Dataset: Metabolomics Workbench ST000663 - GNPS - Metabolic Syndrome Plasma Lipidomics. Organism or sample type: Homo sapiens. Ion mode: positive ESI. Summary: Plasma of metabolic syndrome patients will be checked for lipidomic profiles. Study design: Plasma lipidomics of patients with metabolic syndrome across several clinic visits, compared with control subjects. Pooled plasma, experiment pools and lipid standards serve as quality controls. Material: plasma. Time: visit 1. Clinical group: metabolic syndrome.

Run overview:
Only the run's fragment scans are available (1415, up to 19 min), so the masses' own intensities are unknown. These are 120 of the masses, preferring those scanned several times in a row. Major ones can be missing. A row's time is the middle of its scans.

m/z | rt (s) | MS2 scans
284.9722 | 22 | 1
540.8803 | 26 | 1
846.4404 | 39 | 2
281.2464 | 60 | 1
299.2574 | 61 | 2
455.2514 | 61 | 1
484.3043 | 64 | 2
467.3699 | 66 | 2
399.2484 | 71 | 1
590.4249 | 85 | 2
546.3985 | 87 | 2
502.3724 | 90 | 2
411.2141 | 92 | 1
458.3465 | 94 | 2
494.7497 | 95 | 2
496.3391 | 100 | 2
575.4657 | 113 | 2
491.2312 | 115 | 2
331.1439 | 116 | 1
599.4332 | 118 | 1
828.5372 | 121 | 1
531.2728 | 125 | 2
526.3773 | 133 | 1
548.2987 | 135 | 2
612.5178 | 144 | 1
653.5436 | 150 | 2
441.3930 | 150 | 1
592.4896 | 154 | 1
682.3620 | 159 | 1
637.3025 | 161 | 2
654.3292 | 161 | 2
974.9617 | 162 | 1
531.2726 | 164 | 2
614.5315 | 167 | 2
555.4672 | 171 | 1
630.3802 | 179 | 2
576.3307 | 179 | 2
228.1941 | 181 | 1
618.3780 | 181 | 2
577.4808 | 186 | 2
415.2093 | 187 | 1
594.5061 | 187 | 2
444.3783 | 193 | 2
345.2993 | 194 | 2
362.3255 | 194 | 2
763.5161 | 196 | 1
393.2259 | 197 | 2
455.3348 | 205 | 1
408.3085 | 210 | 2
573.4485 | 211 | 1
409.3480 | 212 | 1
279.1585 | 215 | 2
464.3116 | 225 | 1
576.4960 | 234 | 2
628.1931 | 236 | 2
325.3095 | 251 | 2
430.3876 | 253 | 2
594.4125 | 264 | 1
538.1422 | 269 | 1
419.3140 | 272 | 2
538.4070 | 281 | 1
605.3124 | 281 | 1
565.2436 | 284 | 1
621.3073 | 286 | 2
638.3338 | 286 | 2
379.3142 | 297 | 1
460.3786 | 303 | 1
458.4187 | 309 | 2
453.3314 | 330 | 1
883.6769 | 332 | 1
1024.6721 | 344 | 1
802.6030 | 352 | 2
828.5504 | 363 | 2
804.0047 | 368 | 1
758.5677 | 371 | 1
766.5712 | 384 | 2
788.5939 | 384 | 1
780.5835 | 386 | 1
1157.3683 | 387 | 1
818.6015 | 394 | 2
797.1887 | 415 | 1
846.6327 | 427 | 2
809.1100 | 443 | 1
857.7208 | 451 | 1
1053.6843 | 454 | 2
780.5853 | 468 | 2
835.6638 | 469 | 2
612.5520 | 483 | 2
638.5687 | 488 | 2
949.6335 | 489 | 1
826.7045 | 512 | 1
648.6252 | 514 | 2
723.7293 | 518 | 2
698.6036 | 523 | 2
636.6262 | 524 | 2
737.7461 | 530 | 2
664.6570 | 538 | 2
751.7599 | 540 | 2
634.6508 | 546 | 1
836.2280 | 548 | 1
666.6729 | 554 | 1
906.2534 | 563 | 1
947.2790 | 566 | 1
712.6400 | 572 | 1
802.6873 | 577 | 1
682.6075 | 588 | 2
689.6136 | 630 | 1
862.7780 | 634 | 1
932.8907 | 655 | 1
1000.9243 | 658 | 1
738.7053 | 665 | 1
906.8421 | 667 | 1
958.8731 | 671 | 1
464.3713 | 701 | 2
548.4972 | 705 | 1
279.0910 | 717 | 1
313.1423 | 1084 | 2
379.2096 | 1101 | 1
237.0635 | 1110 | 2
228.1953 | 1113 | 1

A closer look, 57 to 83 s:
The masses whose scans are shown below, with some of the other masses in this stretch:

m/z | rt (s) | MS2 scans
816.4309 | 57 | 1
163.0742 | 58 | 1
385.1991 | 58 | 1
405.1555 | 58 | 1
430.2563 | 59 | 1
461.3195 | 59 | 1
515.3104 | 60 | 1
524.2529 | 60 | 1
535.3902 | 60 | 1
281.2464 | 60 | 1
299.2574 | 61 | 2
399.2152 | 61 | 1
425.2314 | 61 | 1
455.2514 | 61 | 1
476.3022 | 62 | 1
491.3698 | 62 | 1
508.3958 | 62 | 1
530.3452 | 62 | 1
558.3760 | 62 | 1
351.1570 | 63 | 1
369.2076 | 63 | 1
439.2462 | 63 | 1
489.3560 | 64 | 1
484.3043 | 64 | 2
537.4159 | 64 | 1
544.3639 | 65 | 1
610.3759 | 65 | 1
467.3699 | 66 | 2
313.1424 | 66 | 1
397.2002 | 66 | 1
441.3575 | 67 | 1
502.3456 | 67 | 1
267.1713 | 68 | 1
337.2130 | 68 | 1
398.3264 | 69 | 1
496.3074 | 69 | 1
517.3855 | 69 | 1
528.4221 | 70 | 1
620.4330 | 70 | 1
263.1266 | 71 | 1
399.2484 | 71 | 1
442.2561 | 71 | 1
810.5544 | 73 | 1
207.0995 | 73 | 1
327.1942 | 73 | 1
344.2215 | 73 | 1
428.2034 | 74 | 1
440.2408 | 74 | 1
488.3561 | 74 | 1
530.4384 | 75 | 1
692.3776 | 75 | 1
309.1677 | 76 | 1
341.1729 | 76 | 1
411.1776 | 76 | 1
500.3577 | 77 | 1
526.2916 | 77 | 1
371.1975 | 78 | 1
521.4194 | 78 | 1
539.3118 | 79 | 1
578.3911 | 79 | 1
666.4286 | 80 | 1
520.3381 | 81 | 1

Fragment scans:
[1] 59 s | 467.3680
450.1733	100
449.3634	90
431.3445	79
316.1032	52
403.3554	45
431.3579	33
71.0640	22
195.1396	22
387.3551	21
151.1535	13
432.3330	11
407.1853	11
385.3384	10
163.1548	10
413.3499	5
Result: Ion formula probably C28H51O5+. This scan alone may not settle the call.

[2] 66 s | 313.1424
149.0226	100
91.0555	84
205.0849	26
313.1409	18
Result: [M+H]+ of C19H20O4; probably Benzyl butyl phthalate, CCCCOC(=O)c1ccccc1C(=O)OCc1ccccc1 or a near isomer. Likely class: Benzene and substituted derivatives.
Assigned peaks:
149.0226: C8H5O3+
205.0849: C12H13O3+
313.1409: C19H21O4+ (precursor)
Possible structures for C19H20O4 [M+H]+ (probability):
Benzyl butyl phthalate, CCCCOC(=O)c1ccccc1C(=O)OCc1ccccc1, p=0.45
other, p=0.55

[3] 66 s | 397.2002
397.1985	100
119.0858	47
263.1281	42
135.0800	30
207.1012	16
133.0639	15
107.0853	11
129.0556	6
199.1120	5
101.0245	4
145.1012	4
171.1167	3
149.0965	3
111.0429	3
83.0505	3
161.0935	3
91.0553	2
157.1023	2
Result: Ion formula probably C24H29O5+.
Assigned peaks:
91.0553: C7H7+
107.0853: C8H11+
111.0429: C6H7O2+
119.0858: C9H11+
129.0556: C6H9O3+
133.0639: C9H9O+
135.0800: C9H11O+
145.1012: C11H13+
149.0965: C10H13O+
171.1167: C13H15+
199.1120: C14H15O+
207.1012: C12H15O3+
263.1281: C15H19O4+
397.1985: C24H29O5+ (precursor)
Possible structures for C24H30O6 [M+H-H2O]+ (probability):
Dimethyldibenzylidene sorbitol, Cc1ccc(C2OC3COC(c4ccc(C)c(C)c4)OC3C(C(O)CO)O2)cc1C, p=0.10
Cc1cc(C)cc(C2OC3COC(c4cc(C)cc(C)c4)OC3C(C(O)CO)O2)c1, p=0.03
other, p=0.87

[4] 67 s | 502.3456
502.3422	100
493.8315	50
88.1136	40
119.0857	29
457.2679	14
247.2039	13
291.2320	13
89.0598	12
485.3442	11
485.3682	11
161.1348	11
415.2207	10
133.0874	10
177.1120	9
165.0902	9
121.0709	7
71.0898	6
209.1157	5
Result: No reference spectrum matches. No formula scored well. Small ions: 119.0857 C9H11+, 89.0598 C4H9O2+. Possible markers: 89.0598 (polyethylene glycol unit).

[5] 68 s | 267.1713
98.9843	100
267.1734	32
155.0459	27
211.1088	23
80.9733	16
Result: Best structure, with high confidence: Tributyl phosphate, CCCCOP(=O)(OCCCC)OCCCC (C12H27O4P, [M+H]+). Likely class: Organic phosphoric acids and derivatives.
Assigned peaks:
80.9733: H2O3P+
98.9843: H4O4P+
155.0459: C4H12O4P+
211.1088: C8H20O4P+ loss of C4H8
267.1734: C12H28O4P+ (precursor)
Possible structures for C12H27O4P [M+H]+ (probability):
Tributyl phosphate, CCCCOP(=O)(OCCCC)OCCCC, p=0.92
other, p=0.08

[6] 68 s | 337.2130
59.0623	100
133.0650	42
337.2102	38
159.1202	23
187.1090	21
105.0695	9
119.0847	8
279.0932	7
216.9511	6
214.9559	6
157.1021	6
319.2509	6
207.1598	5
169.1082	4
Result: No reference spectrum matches. No formula scored well. Small ions: 157.1021 C12H13+, 105.0695 C8H9+.

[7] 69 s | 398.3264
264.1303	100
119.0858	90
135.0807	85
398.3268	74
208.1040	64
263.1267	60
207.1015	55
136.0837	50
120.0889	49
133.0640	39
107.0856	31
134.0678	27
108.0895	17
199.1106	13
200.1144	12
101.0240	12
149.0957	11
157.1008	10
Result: Ion formula probably C23H44NO4+.

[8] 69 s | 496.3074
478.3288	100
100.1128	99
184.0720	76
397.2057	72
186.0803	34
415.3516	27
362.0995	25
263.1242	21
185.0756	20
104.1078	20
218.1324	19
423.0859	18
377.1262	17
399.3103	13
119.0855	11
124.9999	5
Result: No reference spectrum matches. No formula scored well. Small ions: 119.0855 C9H11+, 104.1078 C5H14NO+, 100.1128 C6H14N+. Possible markers: 104.1078 (choline).

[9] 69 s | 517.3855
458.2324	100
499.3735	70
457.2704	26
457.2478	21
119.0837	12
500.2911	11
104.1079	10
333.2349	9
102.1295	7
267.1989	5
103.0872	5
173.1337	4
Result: Ion formula probably C32H53O5+. This ion alone may not settle the call.

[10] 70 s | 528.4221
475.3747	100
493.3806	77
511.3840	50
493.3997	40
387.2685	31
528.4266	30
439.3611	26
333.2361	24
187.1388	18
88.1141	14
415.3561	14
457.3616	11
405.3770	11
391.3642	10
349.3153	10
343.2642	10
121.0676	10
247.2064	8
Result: Ion formula probably C30H58NO6+.

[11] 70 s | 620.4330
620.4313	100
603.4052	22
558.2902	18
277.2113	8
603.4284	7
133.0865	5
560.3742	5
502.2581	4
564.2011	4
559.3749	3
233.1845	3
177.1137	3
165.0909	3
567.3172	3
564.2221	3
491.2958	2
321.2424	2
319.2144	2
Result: Ion formula probably C32H62NO10+. This scan alone may not settle the call.

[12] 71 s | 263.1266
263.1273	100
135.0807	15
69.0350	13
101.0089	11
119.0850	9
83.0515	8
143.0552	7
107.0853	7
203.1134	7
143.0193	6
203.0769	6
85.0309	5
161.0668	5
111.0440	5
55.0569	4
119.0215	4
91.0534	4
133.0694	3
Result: Ion formula probably C15H19O4+. This spectrum alone may not be enough to confirm it.

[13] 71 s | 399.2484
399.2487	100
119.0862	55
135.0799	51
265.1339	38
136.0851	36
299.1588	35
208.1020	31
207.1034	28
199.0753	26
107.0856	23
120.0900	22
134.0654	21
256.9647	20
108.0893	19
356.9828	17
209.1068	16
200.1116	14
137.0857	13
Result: Ion formula probably C18H40O7P+. This scan alone may not settle the call.

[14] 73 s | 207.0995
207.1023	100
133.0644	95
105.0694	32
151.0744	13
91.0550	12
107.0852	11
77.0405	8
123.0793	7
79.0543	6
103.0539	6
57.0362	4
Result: Ion formula probably C12H15O3+. This scan alone may not settle the call.
Assigned peaks:
79.0543: C6H7+
91.0550: C7H7+
103.0539: C8H7+
105.0694: C8H9+
107.0852: C8H11+
123.0793: C8H11O+ loss of C4H4O2
133.0644: C9H9O+ loss of C3H6O2
151.0744: C9H11O2+ loss of C3H4O
207.1023: C12H15O3+ (precursor)

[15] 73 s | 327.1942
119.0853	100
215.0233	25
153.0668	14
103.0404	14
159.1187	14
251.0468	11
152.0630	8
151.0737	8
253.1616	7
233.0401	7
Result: Ion formula probably C21H27O3+. This spectrum alone may not be enough to confirm it.
Assigned peaks:
119.0853: C9H11+
Possible structures (probability):
COC(=O)C1(C)CCCC2(C)C1=CC(=O)c1cc(C(C)C)ccc12 as [M+H]+, p=0.12
COC(=O)C1(C)CCCC2(C)c3ccc(C(C)C)cc3C(=O)C(O)C12 as [M+H-H2O]+, p=0.08
other, p=0.80

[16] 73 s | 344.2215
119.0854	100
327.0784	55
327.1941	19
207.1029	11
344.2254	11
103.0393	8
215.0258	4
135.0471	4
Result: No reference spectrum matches. No formula scored well. Small ions: 119.0854 C9H11+, 103.0393 C4H7O3+.

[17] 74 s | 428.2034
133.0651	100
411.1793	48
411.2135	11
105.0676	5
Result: Ion formula probably C24H30NO6+. This ion alone may not settle the call.
Assigned peaks:
133.0651: C9H9O+
411.1793: C24H27O6+ loss of NH3

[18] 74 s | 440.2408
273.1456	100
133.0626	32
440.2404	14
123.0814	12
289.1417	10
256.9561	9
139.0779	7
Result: Ion formula probably C26H34NO5+. This scan alone may not settle the call. Much of the strong signal is not assigned to this ion.

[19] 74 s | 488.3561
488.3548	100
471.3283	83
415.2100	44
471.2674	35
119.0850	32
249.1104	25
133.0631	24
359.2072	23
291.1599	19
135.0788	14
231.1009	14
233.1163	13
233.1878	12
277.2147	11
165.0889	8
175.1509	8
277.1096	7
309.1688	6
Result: Tentatively CC(C)(C)CC(C)(C)c1ccc(OCCOCCOCCOCCOCCOCCO)cc1 (C26H46O7, [M+NH4]+). This scan alone may not settle the call.
Assigned peaks:
119.0850: C9H11+
231.1009: C14H15O3+
233.1163: C14H17O3+
249.1104: C14H17O4+
359.2072: C18H31O7+
471.3283: C26H47O7+ loss of NH3
488.3548: C26H50NO7+ (precursor)
Possible structures for C26H46O7 [M+NH4]+ (probability):
CC(C)(C)CC(C)(C)c1ccc(OCCOCCOCCOCCOCCOCCO)cc1, p=0.66
other, p=0.34

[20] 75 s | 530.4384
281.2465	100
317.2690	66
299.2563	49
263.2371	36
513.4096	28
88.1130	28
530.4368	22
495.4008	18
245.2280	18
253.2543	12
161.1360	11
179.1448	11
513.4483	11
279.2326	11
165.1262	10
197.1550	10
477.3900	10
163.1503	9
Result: The ion is C30H60NO6+.
Assigned peaks:
165.1262: C11H17O+
245.2280: C18H29+
263.2371: C18H31O+
279.2326: C18H31O2+
281.2465: C18H33O2+
299.2563: C18H35O3+
317.2690: C18H37O4+
477.3900: C30H53O4+ loss of 2 H2O + NH3
495.4008: C30H55O5+ loss of H2O + NH3
530.4368: C30H60NO6+ (precursor)

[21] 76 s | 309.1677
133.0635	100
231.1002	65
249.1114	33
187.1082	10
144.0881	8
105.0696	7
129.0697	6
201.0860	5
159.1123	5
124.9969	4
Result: Ion formula probably C17H25O5+.
Assigned peaks:
105.0696: C8H9+
129.0697: C10H9+
133.0635: C9H9O+
231.1002: C14H15O3+
249.1114: C14H17O4+ loss of C3H8O

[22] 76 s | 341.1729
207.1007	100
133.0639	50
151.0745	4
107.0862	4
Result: Ion formula probably C21H25O4+.
Assigned peaks:
107.0862: C8H11+
133.0639: C9H9O+
151.0745: C9H11O2+
207.1007: C12H15O3+

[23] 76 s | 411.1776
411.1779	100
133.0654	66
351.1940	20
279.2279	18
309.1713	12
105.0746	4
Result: Ion formula probably C24H27O6+.
Assigned peaks:
133.0654: C9H9O+
411.1779: C24H27O6+ (precursor)

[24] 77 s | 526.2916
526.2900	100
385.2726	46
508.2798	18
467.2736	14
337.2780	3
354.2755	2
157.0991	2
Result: Fragments are those of a lysophosphatidylethanolamine. Mass fits LPE 22:6, C27H44NO7P, as [M+H]+.
Assigned peaks:
385.2726: C25H37O3+
508.2798: C27H43NO6P+ loss of H2O
526.2900: C27H45NO7P+ (precursor)

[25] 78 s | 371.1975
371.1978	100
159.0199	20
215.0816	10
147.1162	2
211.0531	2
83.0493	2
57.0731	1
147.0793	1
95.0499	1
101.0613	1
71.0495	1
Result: Reads as metal adduct ion.

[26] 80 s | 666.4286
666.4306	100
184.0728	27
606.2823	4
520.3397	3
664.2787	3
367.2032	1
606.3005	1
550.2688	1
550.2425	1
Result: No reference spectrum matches. Candidate ion formulas, none certain: C33H65NO10P+ 0.18.

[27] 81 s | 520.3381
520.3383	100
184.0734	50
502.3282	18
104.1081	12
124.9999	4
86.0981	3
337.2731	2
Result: Lipid: LPC 18:2 (C26H50NO7P, [M+H]+).
Assigned peaks:
124.9999: C2H6O4P+
184.0734: C5H15NO4P+
337.2731: C21H37O3+
502.3282: C26H49NO6P+ loss of H2O
520.3383: C26H51NO7P+ (precursor)

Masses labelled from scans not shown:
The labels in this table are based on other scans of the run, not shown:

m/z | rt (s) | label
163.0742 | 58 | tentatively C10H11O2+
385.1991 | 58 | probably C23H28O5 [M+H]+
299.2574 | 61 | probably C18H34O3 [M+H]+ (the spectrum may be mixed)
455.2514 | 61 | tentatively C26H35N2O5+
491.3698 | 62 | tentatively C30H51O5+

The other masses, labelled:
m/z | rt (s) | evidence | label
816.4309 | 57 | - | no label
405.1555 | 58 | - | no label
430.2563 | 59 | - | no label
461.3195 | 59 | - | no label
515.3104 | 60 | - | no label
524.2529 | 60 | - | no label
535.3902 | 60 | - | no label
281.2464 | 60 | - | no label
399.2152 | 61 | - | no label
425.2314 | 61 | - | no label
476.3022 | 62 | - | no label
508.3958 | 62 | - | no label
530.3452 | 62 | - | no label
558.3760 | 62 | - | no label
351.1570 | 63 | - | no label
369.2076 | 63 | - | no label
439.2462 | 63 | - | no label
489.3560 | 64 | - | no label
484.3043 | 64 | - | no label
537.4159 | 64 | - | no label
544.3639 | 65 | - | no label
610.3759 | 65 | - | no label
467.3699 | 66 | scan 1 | tentatively C28H51O5+
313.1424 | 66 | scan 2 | likely Benzyl butyl phthalate or an isomer, C19H20O4 [M+H]+, usually a lab contaminant
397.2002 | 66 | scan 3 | tentatively C24H29O5+
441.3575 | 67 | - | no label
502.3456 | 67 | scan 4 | no label
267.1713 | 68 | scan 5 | Tributyl phosphate, C12H27O4P [M+H]+, usually a lab contaminant
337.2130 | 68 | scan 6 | no label
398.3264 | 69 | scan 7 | tentatively C23H44NO4+
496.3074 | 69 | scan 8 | no label
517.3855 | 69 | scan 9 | tentatively C32H53O5+
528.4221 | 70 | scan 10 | tentatively C30H58NO6+
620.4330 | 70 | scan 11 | tentatively C32H62NO10+
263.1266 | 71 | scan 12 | tentatively C15H19O4+
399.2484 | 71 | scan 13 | tentatively C18H40O7P+
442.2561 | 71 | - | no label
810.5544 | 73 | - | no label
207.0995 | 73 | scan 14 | tentatively C12H15O3+
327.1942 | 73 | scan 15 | tentatively C21H27O3+
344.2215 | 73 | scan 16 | no label
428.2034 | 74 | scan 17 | tentatively C24H30NO6+
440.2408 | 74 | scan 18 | tentatively C26H34NO5+ (the spectrum may be mixed)
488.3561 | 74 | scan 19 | tentatively CC(C)(C)CC(C)(C)c1ccc(OCCOCCOCCOCCOCCOCCO)cc1, C26H46O7 [M+NH4]+, usually a lab contaminant
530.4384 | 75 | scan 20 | C30H60NO6+
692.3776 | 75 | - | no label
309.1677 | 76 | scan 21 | tentatively C17H25O5+
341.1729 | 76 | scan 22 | tentatively C21H25O4+
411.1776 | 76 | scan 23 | tentatively C24H27O6+
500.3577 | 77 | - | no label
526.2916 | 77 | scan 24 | LPE 22:6, C27H44NO7P [M+H]+
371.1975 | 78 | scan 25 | probably a metal adduct ion
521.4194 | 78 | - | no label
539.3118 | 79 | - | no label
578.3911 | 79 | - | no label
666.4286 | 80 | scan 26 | no label
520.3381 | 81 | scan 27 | LPC 18:2, C26H50NO7P [M+H]+